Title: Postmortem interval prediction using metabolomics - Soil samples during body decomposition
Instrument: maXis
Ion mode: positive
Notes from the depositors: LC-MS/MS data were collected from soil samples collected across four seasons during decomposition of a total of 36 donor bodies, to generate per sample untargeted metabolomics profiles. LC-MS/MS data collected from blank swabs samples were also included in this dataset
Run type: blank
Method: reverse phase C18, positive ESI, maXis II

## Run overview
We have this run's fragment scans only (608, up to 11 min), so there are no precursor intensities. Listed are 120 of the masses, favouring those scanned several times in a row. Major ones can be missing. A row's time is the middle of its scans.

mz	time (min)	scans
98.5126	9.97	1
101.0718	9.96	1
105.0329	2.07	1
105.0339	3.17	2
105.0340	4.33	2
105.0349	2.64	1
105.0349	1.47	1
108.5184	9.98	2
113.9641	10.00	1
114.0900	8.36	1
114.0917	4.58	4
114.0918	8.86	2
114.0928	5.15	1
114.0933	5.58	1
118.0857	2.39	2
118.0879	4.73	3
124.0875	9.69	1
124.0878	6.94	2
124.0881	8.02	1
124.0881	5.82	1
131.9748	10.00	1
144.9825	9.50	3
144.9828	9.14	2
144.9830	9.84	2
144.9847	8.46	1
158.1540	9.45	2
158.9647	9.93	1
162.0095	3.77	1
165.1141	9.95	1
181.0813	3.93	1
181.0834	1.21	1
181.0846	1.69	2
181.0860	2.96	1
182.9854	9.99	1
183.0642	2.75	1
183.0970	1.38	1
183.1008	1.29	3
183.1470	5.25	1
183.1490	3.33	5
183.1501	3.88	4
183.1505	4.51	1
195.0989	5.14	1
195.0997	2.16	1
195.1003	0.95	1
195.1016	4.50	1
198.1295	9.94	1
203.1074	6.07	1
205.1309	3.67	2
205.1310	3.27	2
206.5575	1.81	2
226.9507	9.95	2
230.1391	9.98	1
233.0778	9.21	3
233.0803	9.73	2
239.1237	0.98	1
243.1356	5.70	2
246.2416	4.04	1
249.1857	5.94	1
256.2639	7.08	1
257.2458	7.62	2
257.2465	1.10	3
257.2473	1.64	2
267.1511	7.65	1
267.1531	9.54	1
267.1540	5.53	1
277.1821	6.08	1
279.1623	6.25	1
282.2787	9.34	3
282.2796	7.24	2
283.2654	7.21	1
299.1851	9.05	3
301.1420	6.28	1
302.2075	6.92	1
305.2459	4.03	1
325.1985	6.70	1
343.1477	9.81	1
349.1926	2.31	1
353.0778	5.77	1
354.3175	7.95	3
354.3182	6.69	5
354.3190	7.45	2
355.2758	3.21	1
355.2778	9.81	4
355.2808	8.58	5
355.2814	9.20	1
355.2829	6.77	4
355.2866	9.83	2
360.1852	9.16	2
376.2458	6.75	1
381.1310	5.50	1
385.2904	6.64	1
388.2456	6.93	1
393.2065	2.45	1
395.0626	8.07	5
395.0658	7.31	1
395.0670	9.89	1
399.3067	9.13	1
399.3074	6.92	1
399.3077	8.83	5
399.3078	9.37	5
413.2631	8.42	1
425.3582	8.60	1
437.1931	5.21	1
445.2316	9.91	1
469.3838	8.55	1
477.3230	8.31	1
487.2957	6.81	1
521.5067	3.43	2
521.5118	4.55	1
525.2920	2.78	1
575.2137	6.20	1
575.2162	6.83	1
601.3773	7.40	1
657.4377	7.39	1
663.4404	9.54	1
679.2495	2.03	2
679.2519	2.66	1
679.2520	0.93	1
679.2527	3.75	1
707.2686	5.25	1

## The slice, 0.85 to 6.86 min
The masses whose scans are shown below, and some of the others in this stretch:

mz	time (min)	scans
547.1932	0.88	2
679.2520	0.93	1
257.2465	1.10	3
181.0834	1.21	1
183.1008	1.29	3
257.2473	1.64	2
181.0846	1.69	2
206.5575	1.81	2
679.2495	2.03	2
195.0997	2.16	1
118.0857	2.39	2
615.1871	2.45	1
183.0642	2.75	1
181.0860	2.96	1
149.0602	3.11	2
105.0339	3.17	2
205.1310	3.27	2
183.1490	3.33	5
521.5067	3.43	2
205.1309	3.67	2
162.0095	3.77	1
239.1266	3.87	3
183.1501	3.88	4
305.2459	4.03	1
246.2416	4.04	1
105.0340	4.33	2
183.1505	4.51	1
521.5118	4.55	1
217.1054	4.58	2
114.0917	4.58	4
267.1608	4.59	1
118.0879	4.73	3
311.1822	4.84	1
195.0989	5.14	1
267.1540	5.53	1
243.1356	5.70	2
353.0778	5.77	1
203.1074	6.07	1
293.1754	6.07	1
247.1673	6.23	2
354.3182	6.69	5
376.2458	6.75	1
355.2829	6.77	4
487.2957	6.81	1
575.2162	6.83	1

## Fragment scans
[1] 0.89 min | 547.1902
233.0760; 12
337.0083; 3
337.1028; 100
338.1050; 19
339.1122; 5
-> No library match. Formula candidates: C26H31N2O11+, score 0.10.

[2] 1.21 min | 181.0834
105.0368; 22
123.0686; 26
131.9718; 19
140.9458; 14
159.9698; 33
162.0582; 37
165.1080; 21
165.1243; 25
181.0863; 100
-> Tentative composition C10H13O3+. A better scan would help confirm this. Much of the strong signal is not assigned to this ion.

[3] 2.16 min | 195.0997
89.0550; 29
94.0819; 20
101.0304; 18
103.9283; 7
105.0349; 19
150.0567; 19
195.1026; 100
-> Tentative composition C11H15O3+. A better scan would help confirm this.

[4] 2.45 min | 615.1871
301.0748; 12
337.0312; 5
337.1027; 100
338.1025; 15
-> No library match. No confident formula.

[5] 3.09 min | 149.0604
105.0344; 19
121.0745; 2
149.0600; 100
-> Ion formula C9H9O2+; adduct and structure open. A better scan would help confirm this. (p = 0.92).
Assigned peaks: m/z 105.0344 C7H5O+ (loss of C2H4O); m/z 149.0600 precursor
Structure candidates, most likely first: Cinnamic acid, O=C(O)C=Cc1ccccc1 as [M+H]+, p=19%; Vinyl benzoate, C=COC(=O)c1ccccc1 as [M+H]+, p=7%; 2-Hydroxyethyl benzoate, O=C(OCCO)c1ccccc1 as [M+H-H2O]+, p=4%; 2-phenyl-1,3-dioxolan-2-ol, OC1(c2ccccc2)OCCO1 as [M+H-H2O]+, p=3%; none of these, p=67%

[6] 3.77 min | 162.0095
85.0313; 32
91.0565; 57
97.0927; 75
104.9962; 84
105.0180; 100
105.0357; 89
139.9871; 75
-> Tentative composition C5H5N3NaS+. This ion alone may not settle the call. Much of the strong signal is not assigned to this ion.

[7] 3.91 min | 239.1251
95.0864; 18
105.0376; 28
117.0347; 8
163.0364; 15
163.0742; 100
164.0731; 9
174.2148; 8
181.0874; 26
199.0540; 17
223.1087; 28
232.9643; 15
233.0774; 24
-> Ion C13H19O4+, likely [M+H]+ of C13H18O4; structure open. (p = 0.93). Likely class: Benzene and substituted derivatives. A better scan would help confirm this.
Assigned peaks: m/z 95.0864 C7H11+; m/z 117.0347 C8H5O+; m/z 163.0742 C10H11O2+ (loss of C3H8O2); m/z 181.0874 C10H13O3+ (loss of C3H6O)
Structure candidates for C13H18O4 [M+H]+, most likely first: 1-(2-hydroxypropoxy)propan-2-yl benzoate, CC(O)COCC(C)OC(=O)c1ccccc1, p=17%; 1-(1-hydroxypropan-2-yloxy)propan-2-yl benzoate, CC(CO)OCC(C)OC(=O)c1ccccc1, p=8%; 2-(2-hydroxypropoxy)propyl benzoate, CC(O)COC(C)COC(=O)c1ccccc1, p=8%; 3-(3-hydroxypropoxy)propyl benzoate, O=C(OCCCOCCCO)c1ccccc1, p=5%; 2-(1-hydroxypropan-2-yloxy)propyl benzoate, CC(CO)OC(C)COC(=O)c1ccccc1, p=4%; none of these, p=58%

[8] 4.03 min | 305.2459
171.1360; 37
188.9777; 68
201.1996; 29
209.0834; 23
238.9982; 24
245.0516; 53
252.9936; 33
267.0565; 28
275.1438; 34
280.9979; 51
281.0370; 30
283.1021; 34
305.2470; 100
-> Tentative composition C18H34NaO2+. This ion alone may not settle the call. Much of the strong signal is not assigned to this ion.

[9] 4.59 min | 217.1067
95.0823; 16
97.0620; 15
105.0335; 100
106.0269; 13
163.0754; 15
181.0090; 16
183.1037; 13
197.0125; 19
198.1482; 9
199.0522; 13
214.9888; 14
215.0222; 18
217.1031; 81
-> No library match. Formula candidates: C10H17O5+, score 0.19. Mass differences fit 3 H2O to 163.0754.

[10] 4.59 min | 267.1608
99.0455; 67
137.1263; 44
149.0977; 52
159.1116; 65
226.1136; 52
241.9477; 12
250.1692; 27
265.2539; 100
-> Tentative composition C15H23O4+. A better scan would help confirm this.

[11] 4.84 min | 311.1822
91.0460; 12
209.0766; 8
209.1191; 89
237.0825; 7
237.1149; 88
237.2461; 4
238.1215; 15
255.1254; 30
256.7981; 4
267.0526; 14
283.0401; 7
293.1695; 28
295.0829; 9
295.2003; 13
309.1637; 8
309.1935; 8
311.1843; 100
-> Tentative composition C17H27O5+. A better scan would help confirm this. (p = 0.70).
Assigned peaks: m/z 209.1191 C12H17O3+; m/z 237.1149 C13H17O4+ (loss of C4H10O); m/z 255.1254 C13H19O5+ (loss of C4H8); m/z 311.1843 precursor

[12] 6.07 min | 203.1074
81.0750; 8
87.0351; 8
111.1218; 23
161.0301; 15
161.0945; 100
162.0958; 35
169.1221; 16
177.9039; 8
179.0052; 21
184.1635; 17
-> Tentative composition C13H15O2+. A better scan would help confirm this.

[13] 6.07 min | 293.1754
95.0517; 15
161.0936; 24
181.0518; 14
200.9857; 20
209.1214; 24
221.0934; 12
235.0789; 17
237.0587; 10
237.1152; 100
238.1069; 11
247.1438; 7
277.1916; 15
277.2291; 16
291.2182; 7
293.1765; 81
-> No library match. Formula candidates: C18H21N4+, score 0.21. Mass differences fit C4H8 to 237.1152.

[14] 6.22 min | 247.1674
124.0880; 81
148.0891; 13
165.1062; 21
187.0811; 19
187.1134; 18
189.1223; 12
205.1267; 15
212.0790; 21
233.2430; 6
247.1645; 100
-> The ion at 124.0880 would be the monomer if this is a proton-bound dimer. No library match. Formula candidates: C16H23O2+, score 0.61.

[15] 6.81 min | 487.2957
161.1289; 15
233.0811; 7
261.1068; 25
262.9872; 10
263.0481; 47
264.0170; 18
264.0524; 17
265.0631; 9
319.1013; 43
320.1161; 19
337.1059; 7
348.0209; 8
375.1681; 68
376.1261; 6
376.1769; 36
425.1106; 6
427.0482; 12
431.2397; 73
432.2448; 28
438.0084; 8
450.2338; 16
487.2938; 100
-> Tentative composition C29H44O4P+. A better scan would help confirm this.

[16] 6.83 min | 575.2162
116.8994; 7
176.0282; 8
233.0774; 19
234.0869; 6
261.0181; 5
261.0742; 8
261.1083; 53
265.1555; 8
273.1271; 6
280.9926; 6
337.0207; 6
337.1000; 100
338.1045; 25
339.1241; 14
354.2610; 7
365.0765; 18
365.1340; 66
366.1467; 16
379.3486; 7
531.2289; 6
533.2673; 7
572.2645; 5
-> Ion C31H36NaO9+, likely [M+Na]+ of C31H36O9; structure open. A better scan would help confirm this. (p = 0.74).
Assigned peaks: m/z 233.0774 C11H14NaO4+; m/z 261.1083 C13H18NaO4+; m/z 531.2289 C30H36NaO7+ (loss of CO2)

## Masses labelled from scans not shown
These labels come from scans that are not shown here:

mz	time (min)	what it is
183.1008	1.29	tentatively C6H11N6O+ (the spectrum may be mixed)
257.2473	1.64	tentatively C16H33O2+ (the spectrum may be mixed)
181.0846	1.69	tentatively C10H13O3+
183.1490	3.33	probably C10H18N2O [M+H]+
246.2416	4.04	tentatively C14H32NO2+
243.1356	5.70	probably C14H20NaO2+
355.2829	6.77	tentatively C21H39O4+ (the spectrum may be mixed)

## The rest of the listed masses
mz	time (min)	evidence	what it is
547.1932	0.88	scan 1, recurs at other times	unassigned (perhaps background, or a peak's tail)
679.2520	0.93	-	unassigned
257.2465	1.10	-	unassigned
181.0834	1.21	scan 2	tentatively C10H13O3+ (the spectrum may be mixed)
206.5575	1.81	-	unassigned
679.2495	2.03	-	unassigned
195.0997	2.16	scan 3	tentatively C11H15O3+
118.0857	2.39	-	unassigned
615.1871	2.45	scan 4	unassigned
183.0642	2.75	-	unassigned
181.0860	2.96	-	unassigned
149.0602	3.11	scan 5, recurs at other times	probably C9H9O2+ (perhaps background, or a peak's tail)
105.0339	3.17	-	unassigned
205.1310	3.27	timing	probably [M+Na]+ of the molecule that gives 183.1490 (C10H18N2O)
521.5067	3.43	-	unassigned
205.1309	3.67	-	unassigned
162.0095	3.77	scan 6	tentatively C5H5N3NaS+ (the spectrum may be mixed)
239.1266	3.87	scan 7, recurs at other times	probably C13H18O4 [M+H]+ (perhaps background, or a peak's tail)
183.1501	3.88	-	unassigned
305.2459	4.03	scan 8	tentatively C18H34NaO2+ (the spectrum may be mixed)
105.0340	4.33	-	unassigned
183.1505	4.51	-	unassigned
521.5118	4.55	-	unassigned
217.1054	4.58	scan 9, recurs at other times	unassigned (perhaps background, or a peak's tail)
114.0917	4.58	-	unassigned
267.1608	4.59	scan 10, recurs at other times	tentatively C15H23O4+ (perhaps background, or a peak's tail)
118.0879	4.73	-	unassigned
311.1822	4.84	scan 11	tentatively C17H27O5+
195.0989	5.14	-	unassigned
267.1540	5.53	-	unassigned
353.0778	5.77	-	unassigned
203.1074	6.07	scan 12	tentatively C13H15O2+
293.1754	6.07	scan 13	unassigned
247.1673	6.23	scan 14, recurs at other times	unassigned (perhaps background, or a peak's tail)
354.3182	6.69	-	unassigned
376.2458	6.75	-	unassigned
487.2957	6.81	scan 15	tentatively C29H44O4P+
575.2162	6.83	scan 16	probably C31H36O9 [M+Na]+

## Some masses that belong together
- At 3.33 min, 2 masses probably come from one molecule, C10H18N2O: 183.1490 [M+H]+ and 205.1310 [M+Na]+.